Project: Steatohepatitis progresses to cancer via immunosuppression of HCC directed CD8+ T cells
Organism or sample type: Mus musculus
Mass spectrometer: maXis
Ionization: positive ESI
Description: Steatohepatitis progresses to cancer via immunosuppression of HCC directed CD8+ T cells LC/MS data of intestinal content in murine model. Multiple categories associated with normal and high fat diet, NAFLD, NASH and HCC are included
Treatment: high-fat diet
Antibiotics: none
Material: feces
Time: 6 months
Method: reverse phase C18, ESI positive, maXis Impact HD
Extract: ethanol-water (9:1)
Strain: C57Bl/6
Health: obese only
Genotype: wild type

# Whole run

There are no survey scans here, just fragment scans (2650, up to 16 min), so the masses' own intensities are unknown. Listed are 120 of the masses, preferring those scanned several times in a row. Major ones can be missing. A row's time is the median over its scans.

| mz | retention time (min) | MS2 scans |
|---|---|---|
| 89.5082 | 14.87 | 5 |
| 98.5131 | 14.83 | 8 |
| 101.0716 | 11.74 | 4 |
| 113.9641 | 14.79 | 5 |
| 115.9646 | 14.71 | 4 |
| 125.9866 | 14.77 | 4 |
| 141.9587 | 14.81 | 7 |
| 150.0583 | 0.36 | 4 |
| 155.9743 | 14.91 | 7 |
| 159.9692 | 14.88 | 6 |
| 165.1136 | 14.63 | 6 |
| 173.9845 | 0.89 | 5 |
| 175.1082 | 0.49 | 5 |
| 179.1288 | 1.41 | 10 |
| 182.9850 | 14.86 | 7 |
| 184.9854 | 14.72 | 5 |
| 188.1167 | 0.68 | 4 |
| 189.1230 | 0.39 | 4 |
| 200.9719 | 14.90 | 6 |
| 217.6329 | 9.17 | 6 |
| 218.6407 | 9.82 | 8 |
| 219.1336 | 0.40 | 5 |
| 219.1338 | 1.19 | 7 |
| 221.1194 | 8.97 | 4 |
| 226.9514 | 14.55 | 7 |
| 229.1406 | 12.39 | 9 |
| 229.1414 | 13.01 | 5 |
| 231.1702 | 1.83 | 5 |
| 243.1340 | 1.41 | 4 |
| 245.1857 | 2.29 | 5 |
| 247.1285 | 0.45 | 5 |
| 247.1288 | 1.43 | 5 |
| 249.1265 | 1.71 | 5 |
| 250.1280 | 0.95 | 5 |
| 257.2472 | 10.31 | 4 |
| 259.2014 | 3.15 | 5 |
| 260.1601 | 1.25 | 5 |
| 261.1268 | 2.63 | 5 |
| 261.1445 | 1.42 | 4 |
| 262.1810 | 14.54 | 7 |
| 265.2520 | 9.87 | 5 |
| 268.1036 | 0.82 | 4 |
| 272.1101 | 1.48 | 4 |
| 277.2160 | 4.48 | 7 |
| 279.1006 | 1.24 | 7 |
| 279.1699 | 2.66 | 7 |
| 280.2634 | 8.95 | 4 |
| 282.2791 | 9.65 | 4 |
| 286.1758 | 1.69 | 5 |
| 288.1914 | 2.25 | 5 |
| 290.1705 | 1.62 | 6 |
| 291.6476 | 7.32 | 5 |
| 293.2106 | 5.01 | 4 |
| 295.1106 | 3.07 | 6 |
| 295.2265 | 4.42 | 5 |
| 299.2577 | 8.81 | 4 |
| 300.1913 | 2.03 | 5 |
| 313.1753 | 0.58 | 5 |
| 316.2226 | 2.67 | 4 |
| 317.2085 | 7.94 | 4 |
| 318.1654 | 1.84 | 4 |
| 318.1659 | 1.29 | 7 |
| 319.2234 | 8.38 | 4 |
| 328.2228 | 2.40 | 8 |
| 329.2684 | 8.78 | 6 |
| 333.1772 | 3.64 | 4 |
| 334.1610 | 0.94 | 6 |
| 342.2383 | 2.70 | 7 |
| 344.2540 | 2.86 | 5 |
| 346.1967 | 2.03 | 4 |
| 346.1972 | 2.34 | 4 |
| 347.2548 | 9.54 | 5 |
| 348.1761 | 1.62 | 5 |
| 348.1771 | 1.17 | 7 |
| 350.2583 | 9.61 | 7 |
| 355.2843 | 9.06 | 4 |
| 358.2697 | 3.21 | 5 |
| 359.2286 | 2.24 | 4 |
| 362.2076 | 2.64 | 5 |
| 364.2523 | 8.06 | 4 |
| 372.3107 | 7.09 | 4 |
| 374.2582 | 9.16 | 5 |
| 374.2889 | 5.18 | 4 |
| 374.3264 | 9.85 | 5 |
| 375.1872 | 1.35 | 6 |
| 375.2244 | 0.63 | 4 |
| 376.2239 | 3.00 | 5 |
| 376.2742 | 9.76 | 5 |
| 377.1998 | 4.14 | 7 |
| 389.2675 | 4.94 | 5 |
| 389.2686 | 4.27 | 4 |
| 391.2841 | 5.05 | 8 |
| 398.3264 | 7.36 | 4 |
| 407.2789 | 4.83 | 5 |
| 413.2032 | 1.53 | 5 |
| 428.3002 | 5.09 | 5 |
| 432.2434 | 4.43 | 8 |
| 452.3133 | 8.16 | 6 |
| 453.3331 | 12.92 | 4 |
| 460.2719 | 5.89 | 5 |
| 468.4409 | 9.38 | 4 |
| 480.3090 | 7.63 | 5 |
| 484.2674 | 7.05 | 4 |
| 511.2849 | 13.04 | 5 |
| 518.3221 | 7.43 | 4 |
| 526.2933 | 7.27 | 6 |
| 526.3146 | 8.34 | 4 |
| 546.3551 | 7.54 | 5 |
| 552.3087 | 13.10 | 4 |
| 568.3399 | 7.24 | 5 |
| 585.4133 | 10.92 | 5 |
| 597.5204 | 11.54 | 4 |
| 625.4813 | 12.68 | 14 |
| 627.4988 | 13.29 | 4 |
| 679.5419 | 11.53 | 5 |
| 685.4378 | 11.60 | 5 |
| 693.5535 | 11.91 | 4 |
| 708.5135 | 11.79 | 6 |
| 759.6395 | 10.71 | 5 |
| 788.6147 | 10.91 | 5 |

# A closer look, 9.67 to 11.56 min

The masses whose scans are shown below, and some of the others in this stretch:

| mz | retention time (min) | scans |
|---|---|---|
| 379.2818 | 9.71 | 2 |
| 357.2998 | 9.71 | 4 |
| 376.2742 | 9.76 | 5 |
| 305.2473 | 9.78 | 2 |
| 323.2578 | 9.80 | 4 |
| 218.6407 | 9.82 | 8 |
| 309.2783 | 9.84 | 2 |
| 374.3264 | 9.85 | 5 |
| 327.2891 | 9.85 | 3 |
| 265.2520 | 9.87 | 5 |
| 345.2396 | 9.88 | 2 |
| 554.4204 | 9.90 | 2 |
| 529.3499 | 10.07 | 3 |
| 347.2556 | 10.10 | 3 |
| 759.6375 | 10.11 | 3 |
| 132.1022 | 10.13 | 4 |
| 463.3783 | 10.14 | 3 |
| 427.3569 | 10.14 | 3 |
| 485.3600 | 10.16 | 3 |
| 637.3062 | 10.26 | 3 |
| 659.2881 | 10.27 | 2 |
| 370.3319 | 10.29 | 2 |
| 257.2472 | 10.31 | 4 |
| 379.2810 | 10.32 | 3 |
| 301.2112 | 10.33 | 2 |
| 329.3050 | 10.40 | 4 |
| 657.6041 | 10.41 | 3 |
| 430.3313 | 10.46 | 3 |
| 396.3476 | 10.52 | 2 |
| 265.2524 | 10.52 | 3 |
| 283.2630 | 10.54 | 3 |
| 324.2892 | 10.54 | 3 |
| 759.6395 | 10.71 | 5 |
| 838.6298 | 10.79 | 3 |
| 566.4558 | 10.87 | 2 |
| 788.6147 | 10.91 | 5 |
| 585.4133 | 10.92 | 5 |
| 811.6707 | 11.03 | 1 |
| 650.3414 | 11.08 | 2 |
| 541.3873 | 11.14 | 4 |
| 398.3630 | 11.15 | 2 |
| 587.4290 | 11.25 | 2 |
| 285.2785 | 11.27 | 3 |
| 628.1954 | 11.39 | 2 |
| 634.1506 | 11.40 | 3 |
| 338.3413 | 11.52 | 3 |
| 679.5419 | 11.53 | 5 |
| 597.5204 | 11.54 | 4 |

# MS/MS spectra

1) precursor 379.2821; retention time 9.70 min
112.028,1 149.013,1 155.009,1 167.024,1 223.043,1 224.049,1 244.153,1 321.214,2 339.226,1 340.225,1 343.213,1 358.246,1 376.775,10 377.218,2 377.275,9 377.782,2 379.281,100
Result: Ion formula probably C21H40NaO4+.

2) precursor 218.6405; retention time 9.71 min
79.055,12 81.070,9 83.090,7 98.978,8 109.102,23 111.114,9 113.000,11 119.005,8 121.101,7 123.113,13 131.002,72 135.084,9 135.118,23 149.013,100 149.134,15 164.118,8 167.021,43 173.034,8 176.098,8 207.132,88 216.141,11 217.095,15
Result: Formula: undetermined. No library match.

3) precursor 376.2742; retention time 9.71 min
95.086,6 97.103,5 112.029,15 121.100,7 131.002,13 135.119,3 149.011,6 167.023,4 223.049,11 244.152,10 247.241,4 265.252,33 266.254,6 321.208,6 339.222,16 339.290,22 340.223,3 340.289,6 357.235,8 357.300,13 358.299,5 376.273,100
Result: Fragments with one fitting formula: 95.086 C7H11+. Formula: undetermined. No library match.

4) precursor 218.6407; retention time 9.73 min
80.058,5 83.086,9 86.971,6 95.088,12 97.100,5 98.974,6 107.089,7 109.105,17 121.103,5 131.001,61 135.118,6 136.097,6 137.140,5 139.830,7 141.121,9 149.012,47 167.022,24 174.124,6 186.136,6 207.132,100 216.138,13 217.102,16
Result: Formula: undetermined. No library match.

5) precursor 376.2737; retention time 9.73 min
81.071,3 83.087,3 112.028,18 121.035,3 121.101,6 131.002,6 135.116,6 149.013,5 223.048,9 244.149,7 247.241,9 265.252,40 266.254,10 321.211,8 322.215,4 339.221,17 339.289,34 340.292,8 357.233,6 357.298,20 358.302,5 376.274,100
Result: Fragments with one fitting formula: 121.101 C9H13+. Formula: undetermined. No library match.

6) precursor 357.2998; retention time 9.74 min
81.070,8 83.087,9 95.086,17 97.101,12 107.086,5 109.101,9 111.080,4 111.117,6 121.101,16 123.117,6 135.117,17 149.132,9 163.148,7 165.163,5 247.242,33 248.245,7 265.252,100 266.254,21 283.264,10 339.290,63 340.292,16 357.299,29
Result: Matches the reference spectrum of MG 18:1: C21H40O4, ion [M+H]+.
Assigned peaks:
81.070 C6H9+
95.086 C7H11+
97.101 C7H13+
107.086 C8H11+
109.101 C8H13+
111.080 C7H11O+
111.117 C8H15+
121.101 C9H13+
123.117 C9H15+
135.117 C10H15+
163.148 C12H19+
247.242 C18H31+
265.252 C18H33O+ loss of C3H8O3
283.264 C18H35O2+ loss of C3H6O2
339.290 C21H39O3+ loss of H2O
357.299 precursor

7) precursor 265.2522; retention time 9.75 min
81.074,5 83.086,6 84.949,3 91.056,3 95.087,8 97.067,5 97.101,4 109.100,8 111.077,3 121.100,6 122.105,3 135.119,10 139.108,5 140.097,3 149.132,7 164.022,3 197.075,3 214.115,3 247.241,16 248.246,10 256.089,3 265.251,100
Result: Fragments with one fitting formula: 149.132 C11H17+, 97.101 C7H13+, 83.086 C6H11+. Formula: undetermined. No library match.

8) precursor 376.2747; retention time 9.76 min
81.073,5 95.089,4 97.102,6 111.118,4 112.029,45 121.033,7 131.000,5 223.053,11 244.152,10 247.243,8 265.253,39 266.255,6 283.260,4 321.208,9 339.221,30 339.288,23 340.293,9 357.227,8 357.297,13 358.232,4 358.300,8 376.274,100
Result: Fragments with one fitting formula: 111.118 C8H15+. Formula: undetermined. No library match.

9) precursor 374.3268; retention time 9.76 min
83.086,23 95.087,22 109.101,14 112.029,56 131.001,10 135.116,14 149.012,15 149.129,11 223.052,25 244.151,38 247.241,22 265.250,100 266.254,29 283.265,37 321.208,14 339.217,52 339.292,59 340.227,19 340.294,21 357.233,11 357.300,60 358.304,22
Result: The ion is C21H44NO4+. A better scan would help confirm this.

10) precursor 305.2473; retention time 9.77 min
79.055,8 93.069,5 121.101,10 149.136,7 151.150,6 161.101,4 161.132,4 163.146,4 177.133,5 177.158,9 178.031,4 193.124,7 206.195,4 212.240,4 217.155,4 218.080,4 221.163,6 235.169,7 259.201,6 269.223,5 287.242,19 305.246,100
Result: The ion is C20H33O2+.

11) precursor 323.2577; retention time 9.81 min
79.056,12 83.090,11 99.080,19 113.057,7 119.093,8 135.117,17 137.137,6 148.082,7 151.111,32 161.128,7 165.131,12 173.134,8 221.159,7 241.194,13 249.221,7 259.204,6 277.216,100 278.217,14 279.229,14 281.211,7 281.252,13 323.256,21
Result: Ion C20H35O3+, likely [M+H]+ of C20H34O3; structure open. (p = 0.79).
Assigned peaks:
99.080 C6H11O+
135.117 C10H15+
249.221 C17H29O+ loss of C3H6O2
277.216 C18H29O2+ loss of C2H6O
281.211 C17H29O3+ loss of C3H6
323.256 precursor

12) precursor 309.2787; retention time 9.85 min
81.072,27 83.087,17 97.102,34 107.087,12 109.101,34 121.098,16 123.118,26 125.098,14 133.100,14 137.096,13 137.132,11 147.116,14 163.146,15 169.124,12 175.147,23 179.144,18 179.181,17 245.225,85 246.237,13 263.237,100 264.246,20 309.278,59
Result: The ion is C20H37O2+. A better scan would help confirm this.

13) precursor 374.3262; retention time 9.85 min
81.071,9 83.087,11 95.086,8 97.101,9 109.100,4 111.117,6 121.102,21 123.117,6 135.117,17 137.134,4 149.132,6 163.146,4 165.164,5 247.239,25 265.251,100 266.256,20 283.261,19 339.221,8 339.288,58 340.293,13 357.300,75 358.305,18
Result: The ion is C21H44NO4+. A better scan would help confirm this.

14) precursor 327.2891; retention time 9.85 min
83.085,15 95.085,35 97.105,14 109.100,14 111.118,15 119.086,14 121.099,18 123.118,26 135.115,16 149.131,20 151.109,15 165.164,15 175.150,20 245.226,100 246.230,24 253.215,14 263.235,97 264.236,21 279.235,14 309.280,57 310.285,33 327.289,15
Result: The ion is C20H39O3+. A better scan would help confirm this.

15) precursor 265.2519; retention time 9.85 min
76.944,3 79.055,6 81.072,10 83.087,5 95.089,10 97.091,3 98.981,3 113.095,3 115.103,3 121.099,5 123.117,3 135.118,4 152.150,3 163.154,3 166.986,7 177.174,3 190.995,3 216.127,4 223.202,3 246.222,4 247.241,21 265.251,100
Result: Neutral losses: H2O to 247.241. Fragments with one fitting formula: 135.118 C10H15+, 123.117 C9H15+. Formula: undetermined. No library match.

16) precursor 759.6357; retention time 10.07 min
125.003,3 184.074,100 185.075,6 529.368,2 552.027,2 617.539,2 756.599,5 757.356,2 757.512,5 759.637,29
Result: SM 38:1;O2, C43H87N2O6P, [M+H]+; sphingomyelin by its class-specific fragments. Only the total of carbons and double bonds is known.
Assigned peaks:
184.074 C5H15NO4P+
759.637 precursor

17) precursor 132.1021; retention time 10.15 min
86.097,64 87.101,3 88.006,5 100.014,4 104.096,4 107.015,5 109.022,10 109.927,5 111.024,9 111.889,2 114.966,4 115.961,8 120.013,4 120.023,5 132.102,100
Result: Ion C6H14NO2+, likely [M+H]+ of C6H13NO2; structure open. (p = 0.93).
Assigned peaks:
86.097 C5H12N+ loss of CH2O2
132.102 precursor
Chance of each structure for C6H13NO2 [M+H]+:
Leucine, CC(C)CC(N)C(=O)O (49%)
Isoleucine, CCC(C)C(N)C(=O)O (7%)
none of these (44%)

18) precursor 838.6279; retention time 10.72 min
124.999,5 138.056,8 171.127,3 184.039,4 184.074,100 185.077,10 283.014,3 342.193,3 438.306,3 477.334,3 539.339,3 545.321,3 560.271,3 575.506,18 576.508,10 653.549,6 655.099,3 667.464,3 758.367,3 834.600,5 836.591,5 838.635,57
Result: PC 40:4, C48H88NO8P, [M+H]+; phosphatidylcholine by its class-specific fragments.
Assigned peaks:
124.999 C2H6O4P+
138.056 C7H8NO2+
184.074 C5H15NO4P+
575.506 C37H67O4+
838.635 precursor

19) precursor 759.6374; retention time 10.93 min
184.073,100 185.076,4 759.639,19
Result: Fragments are those of a sphingomyelin. Mass fits SM 38:1;O2, C43H87N2O6P, as [M+H]+.
Assigned peaks:
184.073 C5H15NO4P+
759.639 precursor

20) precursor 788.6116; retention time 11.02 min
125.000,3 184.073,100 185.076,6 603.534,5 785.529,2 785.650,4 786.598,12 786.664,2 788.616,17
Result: PC 36:1, C44H86NO8P, [M+H]+; phosphatidylcholine by its class-specific fragments. Sum composition; the individual chains are not resolved.
Assigned peaks:
184.073 C5H15NO4P+
603.534 C39H71O4+
788.616 precursor

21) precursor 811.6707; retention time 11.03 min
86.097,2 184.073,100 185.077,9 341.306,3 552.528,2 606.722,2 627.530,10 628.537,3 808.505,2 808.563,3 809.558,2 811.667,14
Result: [M+H]+ of SM 42:3;O2, C47H91N2O6P (rule-based lipid annotation).
Assigned peaks:
184.073 C5H15NO4P+
811.667 precursor

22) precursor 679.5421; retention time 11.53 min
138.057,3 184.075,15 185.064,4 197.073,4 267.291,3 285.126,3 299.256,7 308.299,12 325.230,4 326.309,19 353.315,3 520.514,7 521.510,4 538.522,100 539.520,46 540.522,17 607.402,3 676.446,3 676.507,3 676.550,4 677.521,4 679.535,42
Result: The ion is C36H76N2O7P+. (p = 0.98).
Assigned peaks:
538.522 C34H68NO3+
679.535 precursor

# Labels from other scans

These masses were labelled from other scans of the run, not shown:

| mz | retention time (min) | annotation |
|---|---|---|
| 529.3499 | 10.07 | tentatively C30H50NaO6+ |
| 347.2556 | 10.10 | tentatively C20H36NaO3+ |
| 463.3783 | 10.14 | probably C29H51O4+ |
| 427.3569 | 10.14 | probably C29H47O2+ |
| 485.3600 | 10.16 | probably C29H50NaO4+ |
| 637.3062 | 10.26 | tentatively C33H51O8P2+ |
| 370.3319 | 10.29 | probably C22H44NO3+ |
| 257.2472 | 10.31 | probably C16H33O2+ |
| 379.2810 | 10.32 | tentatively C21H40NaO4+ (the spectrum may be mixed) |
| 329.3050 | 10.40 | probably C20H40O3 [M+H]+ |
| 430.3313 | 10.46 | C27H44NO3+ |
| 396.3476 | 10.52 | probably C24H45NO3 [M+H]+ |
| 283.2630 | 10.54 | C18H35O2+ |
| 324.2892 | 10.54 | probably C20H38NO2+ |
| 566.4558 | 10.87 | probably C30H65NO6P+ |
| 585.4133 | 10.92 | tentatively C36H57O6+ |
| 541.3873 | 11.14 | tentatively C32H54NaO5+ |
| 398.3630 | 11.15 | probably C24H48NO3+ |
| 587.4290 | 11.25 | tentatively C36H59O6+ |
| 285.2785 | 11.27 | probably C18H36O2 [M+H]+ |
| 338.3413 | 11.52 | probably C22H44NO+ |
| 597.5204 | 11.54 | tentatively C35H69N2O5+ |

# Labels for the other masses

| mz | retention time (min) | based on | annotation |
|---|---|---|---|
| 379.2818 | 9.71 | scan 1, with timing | probably [M+Na]+ of the molecule that gives 357.2998 (putatively MG 18:1) |
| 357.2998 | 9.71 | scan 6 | putatively MG 18:1, C21H40O4 [M+H]+ |
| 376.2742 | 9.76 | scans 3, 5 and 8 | unlabelled |
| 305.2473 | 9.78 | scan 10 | probably C20H33O2+ |
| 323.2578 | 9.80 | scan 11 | probably C20H34O3 [M+H]+ |
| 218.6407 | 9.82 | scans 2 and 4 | unlabelled |
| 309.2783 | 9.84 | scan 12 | probably C20H37O2+ |
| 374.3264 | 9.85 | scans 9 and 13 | probably C21H44NO4+ |
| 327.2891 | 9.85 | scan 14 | probably C20H39O3+ |
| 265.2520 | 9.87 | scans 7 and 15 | unlabelled |
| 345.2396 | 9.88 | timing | probably [M+Na]+ of the molecule that gives 323.2578 (C20H34O3) |
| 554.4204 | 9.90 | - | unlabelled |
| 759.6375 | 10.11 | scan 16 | SM 38:1;O2, C43H87N2O6P [M+H]+ |
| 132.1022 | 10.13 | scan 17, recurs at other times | probably C6H13NO2 [M+H]+ (perhaps background, or a peak's tail) |
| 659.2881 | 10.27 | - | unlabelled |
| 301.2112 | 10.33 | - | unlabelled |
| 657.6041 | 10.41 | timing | probably [2M+H]+ of the molecule that gives 329.3050 (C20H40O3) |
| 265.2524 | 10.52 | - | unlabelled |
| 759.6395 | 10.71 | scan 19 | SM 38:1;O2, C43H87N2O6P [M+H]+ |
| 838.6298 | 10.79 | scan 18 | PC 40:4, C48H88NO8P [M+H]+ |
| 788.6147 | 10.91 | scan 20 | PC 36:1, C44H86NO8P [M+H]+ |
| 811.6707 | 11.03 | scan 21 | SM 42:3;O2, C47H91N2O6P [M+H]+ |
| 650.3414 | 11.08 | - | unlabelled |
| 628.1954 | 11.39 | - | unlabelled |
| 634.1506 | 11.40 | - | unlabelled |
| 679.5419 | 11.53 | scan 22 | C36H76N2O7P+ |

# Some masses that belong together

- At 9.71 min, 2 masses probably come from one molecule, putatively MG 18:1 (C21H40O4): 357.2998 [M+H]+ and 379.2818 [M+Na]+.
- At 9.80 min, 2 masses probably come from one molecule, C20H34O3: 323.2578 [M+H]+ and 345.2396 [M+Na]+.
- At 10.40 min, 2 masses probably come from one molecule, C20H40O3: 329.3050 [M+H]+ and 657.6041 [2M+H]+.